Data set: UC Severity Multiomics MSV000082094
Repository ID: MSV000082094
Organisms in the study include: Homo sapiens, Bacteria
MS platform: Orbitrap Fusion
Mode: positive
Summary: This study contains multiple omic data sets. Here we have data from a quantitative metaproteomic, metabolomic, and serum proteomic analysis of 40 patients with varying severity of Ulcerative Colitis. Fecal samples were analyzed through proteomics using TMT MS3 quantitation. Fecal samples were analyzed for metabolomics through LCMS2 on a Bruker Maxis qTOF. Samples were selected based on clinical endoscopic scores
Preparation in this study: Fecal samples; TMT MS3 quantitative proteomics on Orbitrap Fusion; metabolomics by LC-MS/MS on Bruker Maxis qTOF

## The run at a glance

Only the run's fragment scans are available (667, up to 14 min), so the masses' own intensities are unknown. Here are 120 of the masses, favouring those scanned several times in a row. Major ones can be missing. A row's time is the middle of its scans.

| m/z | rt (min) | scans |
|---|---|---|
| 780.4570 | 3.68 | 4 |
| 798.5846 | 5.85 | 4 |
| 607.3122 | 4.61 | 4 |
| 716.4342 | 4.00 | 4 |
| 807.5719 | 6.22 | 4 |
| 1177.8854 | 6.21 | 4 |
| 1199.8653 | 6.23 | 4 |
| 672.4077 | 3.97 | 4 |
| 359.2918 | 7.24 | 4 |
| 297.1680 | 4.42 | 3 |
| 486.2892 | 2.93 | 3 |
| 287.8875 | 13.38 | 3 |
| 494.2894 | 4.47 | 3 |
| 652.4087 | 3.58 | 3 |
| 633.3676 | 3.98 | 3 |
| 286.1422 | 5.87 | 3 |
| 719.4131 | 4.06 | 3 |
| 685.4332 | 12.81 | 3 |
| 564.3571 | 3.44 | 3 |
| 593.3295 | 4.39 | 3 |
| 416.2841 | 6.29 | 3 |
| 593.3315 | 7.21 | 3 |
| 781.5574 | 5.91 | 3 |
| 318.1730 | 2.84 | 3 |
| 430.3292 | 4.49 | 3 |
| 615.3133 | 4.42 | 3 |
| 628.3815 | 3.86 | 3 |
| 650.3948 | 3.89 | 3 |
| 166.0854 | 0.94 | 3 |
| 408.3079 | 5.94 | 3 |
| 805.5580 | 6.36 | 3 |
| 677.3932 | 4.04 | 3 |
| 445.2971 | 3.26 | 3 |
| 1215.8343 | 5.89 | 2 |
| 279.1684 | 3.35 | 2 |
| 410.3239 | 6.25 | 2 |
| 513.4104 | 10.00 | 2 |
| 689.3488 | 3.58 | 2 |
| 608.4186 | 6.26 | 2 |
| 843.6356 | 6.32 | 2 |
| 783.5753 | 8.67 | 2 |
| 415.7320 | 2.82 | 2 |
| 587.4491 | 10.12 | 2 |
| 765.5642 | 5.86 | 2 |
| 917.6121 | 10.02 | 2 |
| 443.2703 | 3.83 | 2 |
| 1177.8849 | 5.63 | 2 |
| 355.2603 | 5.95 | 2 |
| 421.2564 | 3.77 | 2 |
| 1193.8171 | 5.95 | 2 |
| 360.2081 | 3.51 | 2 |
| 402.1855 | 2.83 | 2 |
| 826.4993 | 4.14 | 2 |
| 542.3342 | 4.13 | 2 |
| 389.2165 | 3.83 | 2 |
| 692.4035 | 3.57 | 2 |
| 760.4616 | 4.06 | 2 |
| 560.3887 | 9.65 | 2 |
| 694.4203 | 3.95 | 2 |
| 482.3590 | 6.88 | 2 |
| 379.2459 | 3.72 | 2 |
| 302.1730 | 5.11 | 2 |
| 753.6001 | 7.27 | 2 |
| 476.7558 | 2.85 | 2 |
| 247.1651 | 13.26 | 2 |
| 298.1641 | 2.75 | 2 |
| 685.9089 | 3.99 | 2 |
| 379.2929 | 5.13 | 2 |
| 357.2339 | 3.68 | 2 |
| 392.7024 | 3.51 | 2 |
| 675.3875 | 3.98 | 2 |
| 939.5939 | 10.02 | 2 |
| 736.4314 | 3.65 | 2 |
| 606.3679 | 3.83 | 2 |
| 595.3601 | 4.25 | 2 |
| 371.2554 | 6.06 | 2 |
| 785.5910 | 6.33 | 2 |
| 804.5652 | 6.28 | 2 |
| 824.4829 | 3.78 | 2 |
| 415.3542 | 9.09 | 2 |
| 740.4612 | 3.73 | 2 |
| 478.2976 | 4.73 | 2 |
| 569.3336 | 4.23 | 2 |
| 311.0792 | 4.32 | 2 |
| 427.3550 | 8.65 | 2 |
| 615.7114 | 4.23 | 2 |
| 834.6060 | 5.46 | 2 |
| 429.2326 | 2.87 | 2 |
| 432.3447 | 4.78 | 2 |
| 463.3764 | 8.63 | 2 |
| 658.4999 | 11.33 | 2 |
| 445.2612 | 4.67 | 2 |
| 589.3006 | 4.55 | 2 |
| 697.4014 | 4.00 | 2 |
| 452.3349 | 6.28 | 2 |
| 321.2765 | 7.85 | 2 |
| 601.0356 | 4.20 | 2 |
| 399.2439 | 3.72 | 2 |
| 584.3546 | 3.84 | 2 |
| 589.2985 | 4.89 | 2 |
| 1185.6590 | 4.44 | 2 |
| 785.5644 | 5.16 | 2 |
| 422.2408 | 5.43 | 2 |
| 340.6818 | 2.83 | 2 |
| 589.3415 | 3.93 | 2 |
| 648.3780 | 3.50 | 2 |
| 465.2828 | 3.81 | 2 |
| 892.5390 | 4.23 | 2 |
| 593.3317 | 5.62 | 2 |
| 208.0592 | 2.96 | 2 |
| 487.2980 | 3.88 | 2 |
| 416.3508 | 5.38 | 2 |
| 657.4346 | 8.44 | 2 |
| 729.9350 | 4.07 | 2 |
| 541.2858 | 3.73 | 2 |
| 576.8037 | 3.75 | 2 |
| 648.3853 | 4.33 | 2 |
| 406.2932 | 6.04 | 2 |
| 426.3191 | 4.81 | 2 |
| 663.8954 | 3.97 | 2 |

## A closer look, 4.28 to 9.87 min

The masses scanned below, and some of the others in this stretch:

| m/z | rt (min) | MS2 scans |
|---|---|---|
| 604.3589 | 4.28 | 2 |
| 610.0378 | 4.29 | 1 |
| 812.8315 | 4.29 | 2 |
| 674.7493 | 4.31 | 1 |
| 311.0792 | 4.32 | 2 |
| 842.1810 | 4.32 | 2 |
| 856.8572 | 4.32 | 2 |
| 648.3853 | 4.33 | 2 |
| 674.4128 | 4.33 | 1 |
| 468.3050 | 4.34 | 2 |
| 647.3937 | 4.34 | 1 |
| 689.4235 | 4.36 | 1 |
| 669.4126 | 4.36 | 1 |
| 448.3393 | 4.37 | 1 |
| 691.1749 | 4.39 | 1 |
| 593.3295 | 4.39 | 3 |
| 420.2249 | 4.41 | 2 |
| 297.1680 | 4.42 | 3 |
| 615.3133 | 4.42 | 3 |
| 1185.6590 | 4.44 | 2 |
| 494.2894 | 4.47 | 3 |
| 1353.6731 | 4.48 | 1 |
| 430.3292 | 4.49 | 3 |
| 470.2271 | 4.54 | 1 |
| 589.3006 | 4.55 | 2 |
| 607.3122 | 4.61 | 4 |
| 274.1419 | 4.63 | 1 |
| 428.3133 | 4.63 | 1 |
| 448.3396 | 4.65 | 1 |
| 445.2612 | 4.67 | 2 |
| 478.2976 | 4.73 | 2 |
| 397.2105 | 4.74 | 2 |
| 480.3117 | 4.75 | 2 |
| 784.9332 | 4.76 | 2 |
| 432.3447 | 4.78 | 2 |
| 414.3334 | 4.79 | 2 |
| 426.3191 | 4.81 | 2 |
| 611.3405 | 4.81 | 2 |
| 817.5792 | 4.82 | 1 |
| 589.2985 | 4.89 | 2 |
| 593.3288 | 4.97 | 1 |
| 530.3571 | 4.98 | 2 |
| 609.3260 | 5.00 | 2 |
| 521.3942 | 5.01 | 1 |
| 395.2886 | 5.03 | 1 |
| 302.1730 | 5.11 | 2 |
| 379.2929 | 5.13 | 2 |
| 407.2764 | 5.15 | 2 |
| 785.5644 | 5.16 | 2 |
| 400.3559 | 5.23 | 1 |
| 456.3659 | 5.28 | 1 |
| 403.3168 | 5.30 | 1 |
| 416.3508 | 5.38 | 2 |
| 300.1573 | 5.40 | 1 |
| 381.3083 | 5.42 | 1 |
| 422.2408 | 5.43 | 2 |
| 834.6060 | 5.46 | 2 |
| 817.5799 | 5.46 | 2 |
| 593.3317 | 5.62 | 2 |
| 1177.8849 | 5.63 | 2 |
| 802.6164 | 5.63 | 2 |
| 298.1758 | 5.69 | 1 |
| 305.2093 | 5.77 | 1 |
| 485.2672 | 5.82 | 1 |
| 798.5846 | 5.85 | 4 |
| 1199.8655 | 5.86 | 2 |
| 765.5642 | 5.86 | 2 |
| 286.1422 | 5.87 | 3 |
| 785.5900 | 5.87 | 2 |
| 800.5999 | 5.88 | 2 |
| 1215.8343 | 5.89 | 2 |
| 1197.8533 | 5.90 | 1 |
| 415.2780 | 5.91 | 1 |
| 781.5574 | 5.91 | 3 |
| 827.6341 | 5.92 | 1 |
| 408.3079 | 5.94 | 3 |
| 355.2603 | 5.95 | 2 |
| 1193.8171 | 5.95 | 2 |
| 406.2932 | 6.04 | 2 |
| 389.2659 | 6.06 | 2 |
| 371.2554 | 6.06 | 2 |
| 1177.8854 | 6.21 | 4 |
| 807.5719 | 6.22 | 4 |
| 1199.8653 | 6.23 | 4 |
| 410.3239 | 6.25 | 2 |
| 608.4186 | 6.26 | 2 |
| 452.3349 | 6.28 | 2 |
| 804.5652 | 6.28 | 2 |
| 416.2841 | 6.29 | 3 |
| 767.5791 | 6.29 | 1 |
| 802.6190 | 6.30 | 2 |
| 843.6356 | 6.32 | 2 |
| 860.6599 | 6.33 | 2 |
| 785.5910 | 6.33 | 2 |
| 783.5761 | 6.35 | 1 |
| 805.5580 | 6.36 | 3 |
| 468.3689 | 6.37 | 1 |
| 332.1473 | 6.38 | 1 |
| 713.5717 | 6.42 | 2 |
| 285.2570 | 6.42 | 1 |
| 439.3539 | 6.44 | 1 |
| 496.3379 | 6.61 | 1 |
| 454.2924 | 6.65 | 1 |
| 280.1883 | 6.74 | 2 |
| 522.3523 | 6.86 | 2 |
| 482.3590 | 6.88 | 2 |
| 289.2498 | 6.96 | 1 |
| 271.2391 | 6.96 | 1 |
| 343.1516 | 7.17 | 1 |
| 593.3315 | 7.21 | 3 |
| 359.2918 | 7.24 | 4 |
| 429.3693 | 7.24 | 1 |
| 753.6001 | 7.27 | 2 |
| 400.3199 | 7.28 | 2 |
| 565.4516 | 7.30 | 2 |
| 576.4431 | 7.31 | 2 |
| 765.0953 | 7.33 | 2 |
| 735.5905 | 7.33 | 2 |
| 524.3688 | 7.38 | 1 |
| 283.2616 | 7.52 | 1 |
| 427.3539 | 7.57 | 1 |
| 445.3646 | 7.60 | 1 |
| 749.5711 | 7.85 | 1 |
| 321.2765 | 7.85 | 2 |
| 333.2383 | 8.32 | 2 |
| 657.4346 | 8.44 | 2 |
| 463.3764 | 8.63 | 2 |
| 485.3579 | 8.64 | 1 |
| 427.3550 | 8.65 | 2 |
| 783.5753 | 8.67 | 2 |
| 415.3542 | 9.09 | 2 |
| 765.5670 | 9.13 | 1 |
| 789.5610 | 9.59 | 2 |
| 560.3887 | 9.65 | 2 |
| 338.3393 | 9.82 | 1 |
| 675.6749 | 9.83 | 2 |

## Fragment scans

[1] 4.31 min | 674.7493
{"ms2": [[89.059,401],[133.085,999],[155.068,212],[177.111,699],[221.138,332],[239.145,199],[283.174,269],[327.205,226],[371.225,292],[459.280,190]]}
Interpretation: Fragments with one fitting formula: 89.059 C4H9O2+. Often a marker: 89.059 (polyethylene glycol unit); isomers are possible.

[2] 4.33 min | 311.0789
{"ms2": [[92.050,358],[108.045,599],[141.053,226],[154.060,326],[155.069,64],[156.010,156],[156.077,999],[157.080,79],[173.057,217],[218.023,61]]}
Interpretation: C12H14N4O4S, [M+H]+: Sulfadimethoxine or an isomer (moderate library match). COc1cc(NS(=O)(=O)c2ccc(N)cc2)nc(OC)n1 The isomer Sulfadoxine (COc1ncnc(NS(=O)(=O)c2ccc(N)cc2)c1OC) fits about as well.
Peaks: 92.050 C6H6N+; 108.045 C6H6NO+; 141.053 C5H7N3O2+•; 154.060 C6H8N3O2+; 155.069 C8H11O3+; 156.010 C6H6NO2S+; 156.077 C6H10N3O2+; 173.057 C9H7N3O+•; 218.023 C6H8N3O4S+ (C6H7N lost)

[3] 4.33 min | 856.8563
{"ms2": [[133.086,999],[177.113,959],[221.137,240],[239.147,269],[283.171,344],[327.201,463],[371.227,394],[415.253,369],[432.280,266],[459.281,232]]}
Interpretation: Unknown.

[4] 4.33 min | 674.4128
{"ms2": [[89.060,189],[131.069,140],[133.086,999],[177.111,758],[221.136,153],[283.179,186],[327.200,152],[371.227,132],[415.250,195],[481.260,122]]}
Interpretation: Fragments with one fitting formula: 133.086 C6H13O3+, 89.060 C4H9O2+. Often a marker: 133.086 (polyethylene glycol unit), 89.060 (polyethylene glycol unit); isomers are possible.

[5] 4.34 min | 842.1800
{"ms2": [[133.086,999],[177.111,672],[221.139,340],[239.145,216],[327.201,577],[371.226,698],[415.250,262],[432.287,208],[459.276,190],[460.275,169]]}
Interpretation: Fragments with one fitting formula: 133.086 C6H13O3+. Often a marker: 133.086 (polyethylene glycol unit); isomers are possible.

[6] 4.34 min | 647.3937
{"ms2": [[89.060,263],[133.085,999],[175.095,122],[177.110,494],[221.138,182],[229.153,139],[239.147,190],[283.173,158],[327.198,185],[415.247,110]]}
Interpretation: Fragments with one fitting formula: 89.060 C4H9O2+. Often a marker: 89.060 (polyethylene glycol unit); isomers are possible.

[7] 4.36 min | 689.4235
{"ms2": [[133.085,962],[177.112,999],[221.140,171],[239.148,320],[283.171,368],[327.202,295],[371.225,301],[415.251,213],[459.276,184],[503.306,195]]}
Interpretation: No annotation.

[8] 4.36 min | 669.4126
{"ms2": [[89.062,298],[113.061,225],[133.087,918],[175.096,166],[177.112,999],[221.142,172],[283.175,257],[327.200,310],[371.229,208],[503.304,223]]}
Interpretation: Tentative composition C34H62NaO11+. The call may need more than this one scan. (p = 0.53).
Peaks: 113.061 C6H9O2+; 175.096 C8H15O4+; 177.112 C8H17O4+; 283.175 C12H27O7+; 327.200 C14H31O8+; 371.229 C16H35O9+

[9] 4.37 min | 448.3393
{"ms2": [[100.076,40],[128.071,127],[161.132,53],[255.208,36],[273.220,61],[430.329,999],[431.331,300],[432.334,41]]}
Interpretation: The ion is C27H46NO4+. (p = 1.00). Class: Steroids and steroid derivatives.
Peaks: 100.076 C5H10NO+; 128.071 C6H10NO2+; 161.132 C12H17+; 273.220 C19H29O+; 430.329 C27H44NO3+ (H2O lost)

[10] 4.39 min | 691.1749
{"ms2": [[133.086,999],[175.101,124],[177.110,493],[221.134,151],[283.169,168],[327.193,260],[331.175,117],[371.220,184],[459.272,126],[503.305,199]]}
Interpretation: Fragments with one fitting formula: 133.086 C6H13O3+. Often a marker: 133.086 (polyethylene glycol unit); isomers are possible.

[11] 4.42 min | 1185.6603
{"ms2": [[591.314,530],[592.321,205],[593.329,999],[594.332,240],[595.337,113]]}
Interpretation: Tentative composition C66H89N8O12+. Another ion of the same compound would help confirm this. Much of the strong signal is not assigned to this ion.

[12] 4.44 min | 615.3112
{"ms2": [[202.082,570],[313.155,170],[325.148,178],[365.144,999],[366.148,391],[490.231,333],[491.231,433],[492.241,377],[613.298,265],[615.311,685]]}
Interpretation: [M+Na]+ of C33H44N4O6; best candidate, uncertain: Urobilinogen, CCC1=C(C)C(Cc2[nH]c(Cc3[nH]c(CC4NC(=O)C(C)=C4CC)c(C)c3CCC(=O)O)c(CCC(=O)O)c2C)NC1=O. (p = 0.55).
Peaks: 325.148 C12H22N4NaO5+; 492.241 C32H32N2O3+•; 615.311 C33H44N4NaO6+ (precursor)
Candidates for C33H44N4O6 [M+Na]+, with the chance of each: 55% Urobilinogen, CCC1=C(C)C(Cc2[nH]c(Cc3[nH]c(CC4NC(=O)C(C)=C4CC)c(C)c3CCC(=O)O)c(CCC(=O)O)c2C)NC1=O; 5% CCC1=C(C)C(Cc2[nH]c(Cc3[nH]c(CC4NC(=O)C(CC)=C4C)c(C)c3CCC(=O)O)c(CCC(=O)O)c2C)NC1=O; 40% something else

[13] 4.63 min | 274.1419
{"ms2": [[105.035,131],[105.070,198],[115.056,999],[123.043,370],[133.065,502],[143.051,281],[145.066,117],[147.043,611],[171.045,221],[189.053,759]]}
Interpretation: The ion is C16H20NO3+. This scan alone may not settle the call. (p = 0.97).
Peaks: 105.070 C8H9+; 123.043 C7H7O2+; 133.065 C9H9O+; 147.043 C9H7O2+; 189.053 C11H9O3+ (C5H11N lost)

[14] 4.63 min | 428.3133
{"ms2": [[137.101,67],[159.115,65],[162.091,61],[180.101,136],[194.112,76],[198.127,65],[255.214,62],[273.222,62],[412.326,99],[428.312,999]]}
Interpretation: Tentative composition C27H42NO3+.

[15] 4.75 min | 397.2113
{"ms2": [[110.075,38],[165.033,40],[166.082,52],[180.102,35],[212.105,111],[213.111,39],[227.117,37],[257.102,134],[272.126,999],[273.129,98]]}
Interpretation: Tentative composition C23H29N2O4+. This scan alone may not settle the call.

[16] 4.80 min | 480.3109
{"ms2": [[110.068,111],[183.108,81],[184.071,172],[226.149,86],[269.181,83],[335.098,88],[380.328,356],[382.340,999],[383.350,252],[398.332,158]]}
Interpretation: No annotation.

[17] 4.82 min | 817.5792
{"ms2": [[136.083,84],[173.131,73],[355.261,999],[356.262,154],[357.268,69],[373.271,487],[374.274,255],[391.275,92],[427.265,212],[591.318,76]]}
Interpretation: The ion is C48H81O10+. (p = 0.98).
Peaks: 173.131 C13H17+; 355.261 C24H35O2+; 373.271 C24H37O3+; 427.265 C23H39O7+; 591.318 C32H47O10+

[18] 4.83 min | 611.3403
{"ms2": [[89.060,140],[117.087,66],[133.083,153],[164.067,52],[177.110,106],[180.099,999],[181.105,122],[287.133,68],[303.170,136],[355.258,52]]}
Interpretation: Tentative composition C33H47N4O7+. This scan alone may not settle the call. (p = 0.73).
Peaks: 164.067 C4H10N3O4+; 287.133 C11H19N4O5+; 303.170 C17H23N2O3+; 355.258 C19H35N2O4+

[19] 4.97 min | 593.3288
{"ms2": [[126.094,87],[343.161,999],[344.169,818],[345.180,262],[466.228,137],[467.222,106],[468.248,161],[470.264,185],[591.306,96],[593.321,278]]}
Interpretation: Ion C33H45N4O6+, likely [M+H]+ of C33H44N4O6; structure open. This scan alone may not settle the call. (p = 0.74).
Peaks: 343.161 C14H23N4O6+; 344.169 C14H24N4O6+•; 345.180 C19H25N2O4+; 467.222 C31H31O4+; 468.248 C26H34N3O5+; 470.264 C26H36N3O5+
Candidates for C33H44N4O6 [M+H]+, with the chance of each: 34% Urobilinogen, CCC1=C(C)C(Cc2[nH]c(Cc3[nH]c(CC4NC(=O)C(C)=C4CC)c(C)c3CCC(=O)O)c(CCC(=O)O)c2C)NC1=O; 4% CCC1=C(C)C(Cc2[nH]c(Cc3[nH]c(CC4NC(=O)C(CC)=C4C)c(C)c3CCC(=O)O)c(CCC(=O)O)c2C)NC1=O; 3% C=CC1=C(C)C(Cc2[nH]c(Cc3[nH]c(CC4NC(=O)C(C)C4CC)c(C)c3CCC(=O)O)c(CCC(=O)O)c2C)NC1=O; 59% something else

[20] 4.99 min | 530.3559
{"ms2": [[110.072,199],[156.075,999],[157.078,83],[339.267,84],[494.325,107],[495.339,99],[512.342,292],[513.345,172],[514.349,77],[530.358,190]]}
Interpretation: The ion is C30H48N3O5+. This scan alone may not settle the call.

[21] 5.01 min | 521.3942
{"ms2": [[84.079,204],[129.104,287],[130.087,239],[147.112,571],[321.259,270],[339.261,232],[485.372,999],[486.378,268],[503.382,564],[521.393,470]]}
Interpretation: Lys-DCA, CC(CCC(=O)NC(CCCCN)C(=O)O)C1CCC2C3CCC4CC(O)CCC4(C)C3CC(O)C12C or a close isomer (C30H52N2O5, [M+H]+). (p = 0.92).
Peaks: 147.112 C6H15N2O2+; 485.372 C30H49N2O3+ (2 H2O lost); 503.382 C30H51N2O4+ (H2O lost); 521.393 C30H53N2O5+ (precursor)
Candidates for C30H52N2O5 [M+H]+, with the chance of each: 14% Lys-DCA, CC(CCC(=O)NC(CCCCN)C(=O)O)C1CCC2C3CCC4CC(O)CCC4(C)C3CC(O)C12C; 3% CC(CCC(=O)NCCCCC(N)C(=O)O)C1CCC2C3CCC4CC(O)CCC4(C)C3CC(O)C12C; 83% something else

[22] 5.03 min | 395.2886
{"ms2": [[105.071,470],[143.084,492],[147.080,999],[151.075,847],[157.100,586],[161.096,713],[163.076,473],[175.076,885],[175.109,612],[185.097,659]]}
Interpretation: Fragments with one fitting formula: 157.100 C12H13+. Tentative formulas, best first: C22H39N2O4+, score 0.50.

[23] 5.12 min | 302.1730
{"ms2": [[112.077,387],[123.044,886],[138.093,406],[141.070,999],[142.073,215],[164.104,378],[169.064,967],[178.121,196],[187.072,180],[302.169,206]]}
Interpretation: Ion C18H24NO3+, likely [M+H]+ of C18H23NO3; structure open. (p = 0.94).
Peaks: 123.044 C7H7O2+; 141.070 C11H9+; 169.064 C12H9O+; 178.121 C11H16NO+
Candidates for C18H23NO3 [M+H]+, with the chance of each: 11% O=C(C=CC=CCCc1ccc(O)c(O)c1)N1CCCCC1 (in silico); 89% something else

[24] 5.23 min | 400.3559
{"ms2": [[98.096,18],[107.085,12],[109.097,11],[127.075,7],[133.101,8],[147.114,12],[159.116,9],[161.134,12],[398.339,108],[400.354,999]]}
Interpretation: Tentative composition C27H46NO+.

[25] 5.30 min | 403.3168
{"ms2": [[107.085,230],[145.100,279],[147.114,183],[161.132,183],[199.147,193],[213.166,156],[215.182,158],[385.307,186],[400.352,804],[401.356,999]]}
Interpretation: Ion C26H43O3+, likely [M+H-2H2O]+ of C26H46O5; structure open. Much of the strong signal is not assigned to this ion.

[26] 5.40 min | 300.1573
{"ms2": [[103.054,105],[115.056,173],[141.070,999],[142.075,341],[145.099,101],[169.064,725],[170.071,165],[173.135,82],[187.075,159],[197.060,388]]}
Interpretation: Tentative composition C18H22NO3+. (p = 0.85).
Peaks: 103.054 C8H7+; 141.070 C11H9+; 169.064 C12H9O+; 170.071 C12H10O+•; 187.075 C12H11O2+; 197.060 C13H9O2+

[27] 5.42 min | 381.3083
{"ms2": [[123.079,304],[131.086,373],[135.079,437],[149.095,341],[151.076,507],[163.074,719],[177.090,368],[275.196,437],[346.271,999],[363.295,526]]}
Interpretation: Mass differences fit H2O + NH3 to 346.271. Fragments with one fitting formula: 131.086 C10H11+.

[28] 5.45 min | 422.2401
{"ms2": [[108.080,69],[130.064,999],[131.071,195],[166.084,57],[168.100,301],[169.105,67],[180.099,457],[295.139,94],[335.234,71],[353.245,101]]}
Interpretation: The ion is C25H32N3O3+. This scan alone may not settle the call.

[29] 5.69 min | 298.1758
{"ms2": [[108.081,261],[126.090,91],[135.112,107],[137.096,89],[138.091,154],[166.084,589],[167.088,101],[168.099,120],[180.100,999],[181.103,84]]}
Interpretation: Fragments with one fitting formula: 135.112 C5H15N2O2+, 108.081 C7H10N+.

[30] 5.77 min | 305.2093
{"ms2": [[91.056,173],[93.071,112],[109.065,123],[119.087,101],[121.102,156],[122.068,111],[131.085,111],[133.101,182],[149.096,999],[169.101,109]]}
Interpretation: Ion C19H29O3+, likely [M+H]+ of C19H28O3; structure open. (p = 0.71).
Peaks: 93.071 C7H9+; 109.065 C7H9O+; 131.085 C10H11+; 133.101 C10H13+; 149.096 C10H13O+

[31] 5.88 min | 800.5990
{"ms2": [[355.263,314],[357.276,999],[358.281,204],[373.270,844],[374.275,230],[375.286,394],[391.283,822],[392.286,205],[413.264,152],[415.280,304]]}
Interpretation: Tentative composition C48H82NO8+. Another ion of the same compound would help confirm this.

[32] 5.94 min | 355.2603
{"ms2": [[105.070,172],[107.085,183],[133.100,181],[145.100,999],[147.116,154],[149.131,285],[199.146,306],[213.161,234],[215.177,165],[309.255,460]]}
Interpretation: The ion is C24H35O2+. May be an in-source fragment.

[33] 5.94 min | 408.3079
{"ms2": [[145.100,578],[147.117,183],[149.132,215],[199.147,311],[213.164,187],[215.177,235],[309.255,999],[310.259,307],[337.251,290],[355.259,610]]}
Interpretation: [M+NH4]+ of C24H38O4; best candidate, uncertain: 12-Ketolithocholic acid, CC(CCC(=O)O)C1CCC2C3CCC4CC(O)CCC4(C)C3CC(=O)C12C. (p = 0.56). Class: Steroids and steroid derivatives.
Peaks: 145.100 C11H13+; 147.117 C11H15+; 149.132 C11H17+; 199.147 C15H19+; 213.164 C16H21+; 337.251 C24H33O+
Candidates for C24H38O4 [M+NH4]+, with the chance of each: 56% 12-Ketolithocholic acid, CC(CCC(=O)O)C1CCC2C3CCC4CC(O)CCC4(C)C3CC(=O)C12C; 7% 7beta-Hydroxy-12-oxo-5beta-cholan-24-oic Acid, CC(CCC(=O)O)C1CCC2C3C(O)CC4CCCCC4(C)C3CC(=O)C12C; 6% 3a,7k-chenodeoxy-cholic-acid, CC(CCC(=O)O)C1CCC2C3C(=O)CC4CC(O)CCC4(C)C3CCC12C; 31% something else

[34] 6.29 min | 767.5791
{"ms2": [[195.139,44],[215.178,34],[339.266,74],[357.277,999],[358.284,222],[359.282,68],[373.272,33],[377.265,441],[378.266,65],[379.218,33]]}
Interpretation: Ion C48H79O7+, likely [M+H]+ of C48H78O7; structure open. (p = 0.84).
Peaks: 339.266 C24H35O+; 357.277 C24H37O2+; 358.284 C24H38O2+•; 377.265 C23H37O4+

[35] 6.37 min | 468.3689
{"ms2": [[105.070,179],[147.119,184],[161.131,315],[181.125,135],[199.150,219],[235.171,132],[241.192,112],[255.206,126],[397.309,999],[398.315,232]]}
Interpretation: [M+NH4]+ of C27H46O5; probably trihydroxycholestanoic acid, CC(CCCC(C)C1CCC2C3C(O)CC4CC(O)CCC4(C)C3CC(O)C12C)C(=O)O or a near isomer. (p = 0.72). Class: Steroids and steroid derivatives. This scan alone may not settle the call.
Peaks: 105.070 C8H9+; 161.131 C12H17+; 397.309 C27H41O2+; 398.315 C27H42O2+•
Candidates for C27H46O5 [M+NH4]+, with the chance of each: 32% trihydroxycholestanoic acid, CC(CCCC(C)C1CCC2C3C(O)CC4CC(O)CCC4(C)C3CC(O)C12C)C(=O)O; 7% CCCC1C(O)C2C(CC(O)C3(C)C(C(C)CCC(=O)O)CCC23)C2(C)CCC(O)CC12; 5% CC(CCCC(C)C1CC(O)C2C3C(O)CC4CC(O)CCC4(C)C3CCC12C)C(=O)O; 4% 1beta,3alpha,7alpha-trihydroxy-5beta-cholestan-26-oic acid, CC(CCCC(C)C1CCC2C3C(O)CC4CC(O)CC(O)C4(C)C3CCC12C)C(=O)O; 4% CCC1C(O)C2C(CC(O)C3(C)C(C(C)CC(C)C(=O)O)CCC23)C2(C)CCC(O)CC12; 48% something else

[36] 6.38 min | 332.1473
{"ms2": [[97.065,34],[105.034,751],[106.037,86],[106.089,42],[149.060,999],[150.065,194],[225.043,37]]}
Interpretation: Best structure, with high confidence: Diethylene glycol dibenzoate, O=C(OCCOCCOC(=O)c1ccccc1)c1ccccc1 (C18H18O5, [M+NH4]+). (p = 0.94).
Peaks: 105.034 C7H5O+ benzoyl; 149.060 C9H9O2+
Candidates for C18H18O5 [M+NH4]+, with the chance of each: 94% Diethylene glycol dibenzoate, O=C(OCCOCCOC(=O)c1ccccc1)c1ccccc1; 6% something else

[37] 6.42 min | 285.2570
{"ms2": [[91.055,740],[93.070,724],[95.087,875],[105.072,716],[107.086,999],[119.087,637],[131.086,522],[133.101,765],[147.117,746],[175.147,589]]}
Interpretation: The ion is C21H33+. (p = 1.00).
Peaks: 93.070 C7H9+; 107.086 C8H11+; 131.086 C10H11+; 133.101 C10H13+; 147.117 C11H15+; 175.147 C13H19+

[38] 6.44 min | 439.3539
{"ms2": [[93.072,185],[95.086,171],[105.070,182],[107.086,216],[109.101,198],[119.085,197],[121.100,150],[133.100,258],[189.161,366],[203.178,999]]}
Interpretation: The ion is C30H47O2+. (p = 0.99). Class: Prenol lipids.
Peaks: 95.086 C7H11+; 105.070 C8H9+; 107.086 C8H11+; 109.101 C8H13+; 119.085 C9H11+; 133.100 C10H13+; 203.178 C15H23+

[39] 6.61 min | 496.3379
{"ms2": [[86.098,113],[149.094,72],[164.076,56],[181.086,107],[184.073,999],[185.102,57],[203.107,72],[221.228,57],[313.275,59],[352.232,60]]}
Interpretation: The ion is C24H51NO7P+. (p = 0.98).
Peaks: 181.086 C10H13O3+; 184.073 C5H15NO4P+; 203.107 C13H15O2+; 313.275 C19H37O3+

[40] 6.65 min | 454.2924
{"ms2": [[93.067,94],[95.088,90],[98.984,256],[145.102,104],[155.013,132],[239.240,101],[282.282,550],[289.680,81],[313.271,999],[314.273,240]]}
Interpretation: Level 3: LPE 16:0 | C21H44NO7P | [M+H]+.
Peaks: 98.984 H4O4P+

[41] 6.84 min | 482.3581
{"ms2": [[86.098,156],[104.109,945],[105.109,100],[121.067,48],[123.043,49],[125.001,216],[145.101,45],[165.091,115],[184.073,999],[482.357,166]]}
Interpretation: Ion C24H53NO6P+, likely [M+H]+ of C24H52NO6P; structure open. (p = 0.90). Class: Glycerophospholipids. This scan alone may not settle the call.
Peaks: 123.043 C7H7O2+; 145.101 C11H13+; 165.091 C10H13O2+; 184.073 C5H15NO4P+; 482.357 C24H53NO6P+ (precursor)

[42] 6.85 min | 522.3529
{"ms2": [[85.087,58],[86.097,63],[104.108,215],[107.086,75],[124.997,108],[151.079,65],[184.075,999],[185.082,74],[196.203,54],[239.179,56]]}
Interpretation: LPC 18:1, C26H52NO7P, [M+H]+; lysophosphatidylcholine by its class-specific fragments. The chain is known only by its carbons and double bonds.
Peaks: 86.097 C5H12N+; 104.108 C5H14NO+; 107.086 C8H11+; 239.179 C18H23+

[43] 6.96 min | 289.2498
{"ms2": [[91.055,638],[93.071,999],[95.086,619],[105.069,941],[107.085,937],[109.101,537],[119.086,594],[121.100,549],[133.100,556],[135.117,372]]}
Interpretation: The ion is C20H33O+. (p = 1.00). Class: Prenol lipids.
Peaks: 91.055 C7H7+; 93.071 C7H9+; 95.086 C7H11+; 105.069 C8H9+; 107.085 C8H11+; 109.101 C8H13+; 119.086 C9H11+; 121.100 C9H13+; 135.117 C10H15+

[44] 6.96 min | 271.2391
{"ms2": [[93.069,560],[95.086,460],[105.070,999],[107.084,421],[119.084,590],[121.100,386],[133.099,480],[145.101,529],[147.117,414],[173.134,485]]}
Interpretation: The ion is C20H31+. (p = 1.00).
Peaks: 93.069 C7H9+; 95.086 C7H11+; 105.070 C8H9+; 107.084 C8H11+; 119.084 C9H11+; 121.100 C9H13+; 145.101 C11H13+; 147.117 C11H15+

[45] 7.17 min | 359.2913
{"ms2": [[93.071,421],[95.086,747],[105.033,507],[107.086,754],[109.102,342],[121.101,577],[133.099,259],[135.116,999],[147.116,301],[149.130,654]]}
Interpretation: The ion is C24H39O2+. (p = 1.00). Class: Steroids and steroid derivatives.
Peaks: 93.071 C7H9+; 95.086 C7H11+; 105.033 C7H5O+; 107.086 C8H11+; 109.102 C8H13+; 121.101 C9H13+; 135.116 C10H15+; 147.116 C11H15+

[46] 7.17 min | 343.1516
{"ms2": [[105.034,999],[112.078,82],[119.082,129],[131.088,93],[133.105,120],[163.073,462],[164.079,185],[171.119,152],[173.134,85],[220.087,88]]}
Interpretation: Tentative composition C20H23O5+. This scan alone may not settle the call. Much of the strong signal is not assigned to this ion.

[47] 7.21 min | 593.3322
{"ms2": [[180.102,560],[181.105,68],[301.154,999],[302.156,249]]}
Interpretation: The ion is C33H45N4O6+. (p = 1.00). Class: Tetrapyrroles and derivatives.
Peaks: 180.102 C10H14NO2+; 301.154 C17H21N2O3+

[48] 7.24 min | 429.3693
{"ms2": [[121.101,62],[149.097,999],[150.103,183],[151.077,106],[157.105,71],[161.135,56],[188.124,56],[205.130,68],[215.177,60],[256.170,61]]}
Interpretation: Fragments with one fitting formula: 149.097 C10H13O+, 121.101 C9H13+. Tentative formulas, best first: C29H49O2+, score 0.50.

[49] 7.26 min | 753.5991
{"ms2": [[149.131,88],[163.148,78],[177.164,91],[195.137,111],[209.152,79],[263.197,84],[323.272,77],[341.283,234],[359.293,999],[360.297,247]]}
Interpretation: The ion is C48H81O6+. (p = 1.00).
Peaks: 149.131 C11H17+; 163.148 C12H19+; 177.164 C13H21+; 195.137 C12H19O2+; 209.152 C13H21O2+; 323.272 C24H35+; 341.283 C24H37O+; 359.293 C24H39O2+

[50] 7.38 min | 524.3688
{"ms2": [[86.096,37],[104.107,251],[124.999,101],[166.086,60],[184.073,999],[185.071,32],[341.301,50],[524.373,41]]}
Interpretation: [M+H]+ of LPC 18:0, C26H54NO7P (rule-based lipid annotation).
Peaks: 104.107 C5H14NO+; 124.999 C2H6O4P+; 166.086 C9H12NO2+; 184.073 C5H15NO4P+; 524.373 C26H55NO7P+ (precursor)

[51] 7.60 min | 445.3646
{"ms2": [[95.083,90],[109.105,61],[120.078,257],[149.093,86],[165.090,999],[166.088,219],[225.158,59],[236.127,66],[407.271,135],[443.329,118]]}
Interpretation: The ion is C29H49O3+. (p = 0.95).
Peaks: 165.090 C10H13O2+

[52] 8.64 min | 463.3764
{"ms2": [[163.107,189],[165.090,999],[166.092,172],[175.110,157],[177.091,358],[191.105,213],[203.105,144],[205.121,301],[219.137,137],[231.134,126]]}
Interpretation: Ion C29H51O4+, likely [M+H]+ of C29H50O4; structure open. (p = 0.93).
Peaks: 165.090 C10H13O2+; 175.110 C12H15O+; 177.091 C11H13O2+; 203.105 C13H15O2+; 205.121 C13H17O2+; 219.137 C14H19O2+
Candidates for C29H50O4 [M+H]+, with the chance of each: 22% Cc1c(C)c2c(c(C)c1O)CCC(C)(CCCC(C)CCCC(C)(O)CCCC(C)(C)O)O2; 5% Cc1c(C)c2c(c(C)c1O)CCC(C)(CCCC(C)CC(O)CC(C)CCCC(C)(C)O)O2; 4% CC1=C(C)C(=O)C(CCC(C)(O)CCCC(C)CCCC(C)CCCC(C)CO)=C(C)C1=O; 69% something else

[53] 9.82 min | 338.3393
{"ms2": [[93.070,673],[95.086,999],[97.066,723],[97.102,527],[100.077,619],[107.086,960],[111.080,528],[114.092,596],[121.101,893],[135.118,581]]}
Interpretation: Tentatively the lipid FA 22:1 amide (C22H43NO, [M+H]+). (p = 0.51).
Peaks: 93.070 C7H9+; 95.086 C7H11+; 107.086 C8H11+; 111.080 C7H11O+; 121.101 C9H13+

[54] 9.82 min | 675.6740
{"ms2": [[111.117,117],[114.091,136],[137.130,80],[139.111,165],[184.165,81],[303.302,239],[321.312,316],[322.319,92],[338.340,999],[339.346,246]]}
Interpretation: Elutes with scan 53, and together they fit one molecule, C22H43NO, as [M+H]+ there and [2M+H]+ here. The ion is then C44H87N2O2+.
Peaks: 111.117 C8H15+; 114.091 C6H12NO+; 139.111 C9H15O+; 303.302 C22H39+; 338.340 C22H44NO+

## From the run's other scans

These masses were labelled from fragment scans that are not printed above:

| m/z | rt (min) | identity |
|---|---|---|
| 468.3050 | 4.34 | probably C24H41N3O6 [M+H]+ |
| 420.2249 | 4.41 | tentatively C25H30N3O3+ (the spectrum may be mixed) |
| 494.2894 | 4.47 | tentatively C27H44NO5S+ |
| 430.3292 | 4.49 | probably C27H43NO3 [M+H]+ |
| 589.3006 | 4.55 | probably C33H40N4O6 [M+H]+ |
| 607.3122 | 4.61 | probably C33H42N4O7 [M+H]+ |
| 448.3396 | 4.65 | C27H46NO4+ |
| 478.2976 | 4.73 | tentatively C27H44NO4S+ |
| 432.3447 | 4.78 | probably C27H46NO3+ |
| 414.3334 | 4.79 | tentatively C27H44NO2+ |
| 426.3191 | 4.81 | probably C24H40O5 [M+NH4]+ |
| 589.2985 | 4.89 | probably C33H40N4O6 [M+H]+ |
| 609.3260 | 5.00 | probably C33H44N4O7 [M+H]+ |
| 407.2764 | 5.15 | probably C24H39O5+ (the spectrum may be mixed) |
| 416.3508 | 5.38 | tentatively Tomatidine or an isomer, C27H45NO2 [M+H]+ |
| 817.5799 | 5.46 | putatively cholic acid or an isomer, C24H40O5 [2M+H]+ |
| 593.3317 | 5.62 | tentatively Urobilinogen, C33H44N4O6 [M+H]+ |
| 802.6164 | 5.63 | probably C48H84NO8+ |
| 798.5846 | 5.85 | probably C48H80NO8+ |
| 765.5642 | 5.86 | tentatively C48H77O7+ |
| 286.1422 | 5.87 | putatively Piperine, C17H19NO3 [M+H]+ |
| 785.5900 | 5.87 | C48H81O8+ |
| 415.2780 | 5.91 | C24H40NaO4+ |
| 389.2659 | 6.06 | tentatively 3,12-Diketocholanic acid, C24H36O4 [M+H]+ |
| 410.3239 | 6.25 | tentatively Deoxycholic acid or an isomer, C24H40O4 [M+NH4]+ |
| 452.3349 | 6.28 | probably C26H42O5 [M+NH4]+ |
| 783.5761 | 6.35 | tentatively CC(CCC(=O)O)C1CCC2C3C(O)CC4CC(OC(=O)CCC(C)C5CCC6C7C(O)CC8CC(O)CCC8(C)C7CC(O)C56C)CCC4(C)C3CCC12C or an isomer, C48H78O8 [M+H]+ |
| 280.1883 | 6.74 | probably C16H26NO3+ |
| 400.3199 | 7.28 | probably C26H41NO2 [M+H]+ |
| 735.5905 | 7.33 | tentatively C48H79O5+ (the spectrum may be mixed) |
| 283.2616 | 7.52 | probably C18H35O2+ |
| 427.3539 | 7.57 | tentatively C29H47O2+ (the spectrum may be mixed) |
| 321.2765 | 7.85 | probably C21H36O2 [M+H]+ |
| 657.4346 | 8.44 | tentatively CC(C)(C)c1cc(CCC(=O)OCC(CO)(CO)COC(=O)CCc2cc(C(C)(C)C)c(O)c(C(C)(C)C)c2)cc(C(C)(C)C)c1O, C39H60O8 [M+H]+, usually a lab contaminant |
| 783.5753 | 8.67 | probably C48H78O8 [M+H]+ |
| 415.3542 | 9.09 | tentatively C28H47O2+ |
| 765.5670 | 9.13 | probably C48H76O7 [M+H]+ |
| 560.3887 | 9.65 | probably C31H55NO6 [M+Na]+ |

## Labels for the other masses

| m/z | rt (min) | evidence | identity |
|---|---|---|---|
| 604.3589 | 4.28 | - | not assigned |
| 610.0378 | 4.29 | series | likely a PEG-type polymer or detergent, one of a series with steps of C2H4O |
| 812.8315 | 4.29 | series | likely a PEG-type polymer or detergent, one of a series with steps of C2H4O |
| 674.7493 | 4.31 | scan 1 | not assigned |
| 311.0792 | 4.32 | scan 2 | tentatively Sulfadimethoxine or an isomer, C12H14N4O4S [M+H]+, often an added standard |
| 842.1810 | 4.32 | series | likely a PEG-type polymer or detergent, one of a series with steps of C2H4O |
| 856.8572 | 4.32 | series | likely a PEG-type polymer or detergent, one of a series with steps of C2H4O |
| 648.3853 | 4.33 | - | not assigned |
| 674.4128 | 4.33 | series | likely a PEG-type polymer or detergent, one of a series with steps of C2H4O |
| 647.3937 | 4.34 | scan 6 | not assigned |
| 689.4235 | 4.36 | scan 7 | not assigned |
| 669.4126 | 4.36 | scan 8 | tentatively C34H62NaO11+ |
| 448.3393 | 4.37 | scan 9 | C27H46NO4+ |
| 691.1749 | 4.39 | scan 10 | not assigned |
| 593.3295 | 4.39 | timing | probably [M+H]+ of the molecule that gives 615.3133 (tentatively Urobilinogen) |
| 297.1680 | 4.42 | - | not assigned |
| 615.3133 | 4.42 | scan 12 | tentatively Urobilinogen, C33H44N4O6 [M+Na]+ |
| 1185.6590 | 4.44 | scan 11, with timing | probably [2M+H]+ of the molecule that gives 615.3133 (tentatively Urobilinogen) |
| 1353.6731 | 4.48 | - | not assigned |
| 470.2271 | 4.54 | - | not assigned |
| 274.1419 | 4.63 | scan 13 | probably C16H20NO3+ |
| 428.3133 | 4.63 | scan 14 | tentatively C27H42NO3+ |
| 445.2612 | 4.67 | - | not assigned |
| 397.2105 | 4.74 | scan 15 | tentatively C23H29N2O4+ |
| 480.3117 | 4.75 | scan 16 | not assigned |
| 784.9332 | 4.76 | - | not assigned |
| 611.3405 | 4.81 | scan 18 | tentatively C33H47N4O7+ |
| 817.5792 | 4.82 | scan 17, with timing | probably [2M+H]+ of the molecule that gives 426.3191 (C24H40O5) |
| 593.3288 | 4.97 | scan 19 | probably C33H44N4O6 [M+H]+ |
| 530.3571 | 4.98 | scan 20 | probably C30H48N3O5+ |
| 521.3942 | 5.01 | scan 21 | Lys-DCA or an isomer, C30H52N2O5 [M+H]+ |
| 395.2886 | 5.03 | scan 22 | not assigned |
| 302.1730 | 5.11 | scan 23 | probably C18H23NO3 [M+H]+ |
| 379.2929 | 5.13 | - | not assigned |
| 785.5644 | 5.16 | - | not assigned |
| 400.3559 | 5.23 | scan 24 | tentatively C27H46NO+ |
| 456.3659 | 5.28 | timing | probably [M+NH4]+ of the molecule that gives 403.3168 (C26H46O5) |
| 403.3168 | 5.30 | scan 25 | probably C26H46O5 [M+H-2H2O]+ (the spectrum may be mixed) |
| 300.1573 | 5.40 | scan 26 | tentatively C18H22NO3+ |
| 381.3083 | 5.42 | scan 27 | not assigned |
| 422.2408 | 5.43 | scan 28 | probably C25H32N3O3+ |
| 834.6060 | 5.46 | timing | probably [2M+NH4]+ of the molecule that gives 817.5799 (putatively cholic acid or an isomer) |
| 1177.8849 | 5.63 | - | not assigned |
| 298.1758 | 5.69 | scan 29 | not assigned |
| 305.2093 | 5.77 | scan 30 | probably C19H28O3 [M+H]+ |
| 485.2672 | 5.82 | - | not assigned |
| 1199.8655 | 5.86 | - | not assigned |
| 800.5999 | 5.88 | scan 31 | tentatively C48H82NO8+ |
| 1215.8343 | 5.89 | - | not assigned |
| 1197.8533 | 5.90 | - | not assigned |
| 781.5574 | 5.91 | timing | probably [2M+H]+ of the molecule that gives 408.3079 (tentatively 12-Ketolithocholic acid) |
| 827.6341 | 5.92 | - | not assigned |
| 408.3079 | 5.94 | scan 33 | tentatively 12-Ketolithocholic acid, C24H38O4 [M+NH4]+ |
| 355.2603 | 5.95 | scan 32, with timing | probably [M+H-2H2O]+ of the molecule that gives 408.3079 (tentatively 12-Ketolithocholic acid) |
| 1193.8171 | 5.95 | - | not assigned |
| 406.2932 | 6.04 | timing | probably [M+NH4]+ of the molecule that gives 389.2659 (tentatively 3,12-Diketocholanic acid) |
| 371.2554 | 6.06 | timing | probably [M+H-H2O]+ of the molecule that gives 389.2659 (tentatively 3,12-Diketocholanic acid) |
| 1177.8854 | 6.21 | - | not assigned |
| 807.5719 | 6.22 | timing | probably [2M+Na]+ of the molecule that gives 410.3239 (tentatively Deoxycholic acid or an isomer) |
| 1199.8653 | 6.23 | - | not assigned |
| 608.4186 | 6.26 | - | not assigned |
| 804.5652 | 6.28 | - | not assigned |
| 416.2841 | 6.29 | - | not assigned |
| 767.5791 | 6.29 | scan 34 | probably C48H78O7 [M+H]+ |
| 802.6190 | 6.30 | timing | probably [2M+NH4]+ of the molecule that gives 410.3239 (tentatively Deoxycholic acid or an isomer) |
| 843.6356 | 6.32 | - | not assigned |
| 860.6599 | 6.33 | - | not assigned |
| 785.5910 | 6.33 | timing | probably [2M+H]+ of the molecule that gives 410.3239 (tentatively Deoxycholic acid or an isomer) |
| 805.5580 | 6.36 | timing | probably [M+Na]+ of the molecule that gives 783.5761 (C48H78O8) |
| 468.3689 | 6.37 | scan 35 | likely trihydroxycholestanoic acid or an isomer, C27H46O5 [M+NH4]+ |
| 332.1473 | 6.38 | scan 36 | Diethylene glycol dibenzoate, C18H18O5 [M+NH4]+, usually a lab contaminant |
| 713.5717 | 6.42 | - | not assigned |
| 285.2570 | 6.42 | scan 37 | C21H33+ |
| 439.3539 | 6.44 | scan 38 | C30H47O2+ |
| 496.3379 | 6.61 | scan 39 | C24H51NO7P+ |
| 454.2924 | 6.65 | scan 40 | LPE 16:0, C21H44NO7P [M+H]+ |
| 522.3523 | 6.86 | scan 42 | LPC 18:1, C26H52NO7P [M+H]+ |
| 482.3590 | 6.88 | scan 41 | probably C24H52NO6P [M+H]+ |
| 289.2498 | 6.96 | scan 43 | C20H33O+ |
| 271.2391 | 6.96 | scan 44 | C20H31+ |
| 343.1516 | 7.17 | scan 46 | tentatively C20H23O5+ (the spectrum may be mixed) |
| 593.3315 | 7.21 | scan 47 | C33H45N4O6+ |
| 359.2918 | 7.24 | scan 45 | C24H39O2+ |
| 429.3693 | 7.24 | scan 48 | not assigned |
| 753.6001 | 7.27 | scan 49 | C48H81O6+ |
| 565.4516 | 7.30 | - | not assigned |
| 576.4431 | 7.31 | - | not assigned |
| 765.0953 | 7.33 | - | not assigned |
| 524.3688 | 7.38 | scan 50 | LPC 18:0, C26H54NO7P [M+H]+ |
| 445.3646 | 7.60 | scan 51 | C29H49O3+ |
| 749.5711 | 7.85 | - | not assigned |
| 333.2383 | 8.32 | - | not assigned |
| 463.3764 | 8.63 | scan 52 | probably C29H50O4 [M+H]+ |
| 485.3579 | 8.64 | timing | probably [M+Na]+ of the molecule that gives 463.3764 (C29H50O4) |
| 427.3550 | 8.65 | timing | probably [M+H-2H2O]+ of the molecule that gives 463.3764 (C29H50O4) |
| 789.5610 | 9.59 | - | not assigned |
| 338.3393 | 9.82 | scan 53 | tentatively FA 22:1 amide, C22H43NO [M+H]+, usually a lab contaminant |
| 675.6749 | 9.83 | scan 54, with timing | probably [2M+H]+ of the molecule that gives 338.3393 (tentatively FA 22:1 amide), usually a lab contaminant |

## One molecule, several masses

- At 4.42 min, 3 masses probably come from one molecule, tentatively Urobilinogen (C33H44N4O6): 615.3133 [M+Na]+, 593.3295 [M+H]+ and 1185.6590 [2M+H]+.
- At 4.81 min, 2 masses probably come from one molecule, C24H40O5: 426.3191 [M+NH4]+ and 817.5792 [2M+H]+.
- At 5.30 min, 2 masses probably come from one molecule, C26H46O5: 403.3168 [M+H-2H2O]+ and 456.3659 [M+NH4]+.
- At 5.46 min, 2 masses probably come from one molecule, putatively cholic acid or an isomer (C24H40O5): 817.5799 [2M+H]+ and 834.6060 [2M+NH4]+.
- At 5.94 min, 3 masses probably come from one molecule, tentatively 12-Ketolithocholic acid (C24H38O4): 408.3079 [M+NH4]+, 355.2603 [M+H-2H2O]+ and 781.5574 [2M+H]+.
- At 6.06 min, 3 masses probably come from one molecule, tentatively 3,12-Diketocholanic acid (C24H36O4): 389.2659 [M+H]+, 406.2932 [M+NH4]+ and 371.2554 [M+H-H2O]+.
- At 6.25 min, 4 masses probably come from one molecule, tentatively Deoxycholic acid or an isomer (C24H40O4): 410.3239 [M+NH4]+, 785.5910 [2M+H]+, 807.5719 [2M+Na]+ and 802.6190 [2M+NH4]+.
- At 6.35 min, 2 masses probably come from one molecule, tentatively CC(CCC(=O)O)C1CCC2C3C(O)CC4CC(OC(=O)CCC(C)C5CCC6C7C(O)CC8CC(O)CCC8(C)C7CC(O)C56C)CCC4(C)C3CCC12C or an isomer (C48H78O8): 783.5761 [M+H]+ and 805.5580 [M+Na]+.
- At 8.63 min, 3 masses probably come from one molecule, C29H50O4: 463.3764 [M+H]+, 485.3579 [M+Na]+ and 427.3550 [M+H-2H2O]+.
- At 9.82 min, 2 masses probably come from one molecule, tentatively FA 22:1 amide (C22H43NO), usually a lab contaminant: 338.3393 [M+H]+ and 675.6749 [2M+H]+.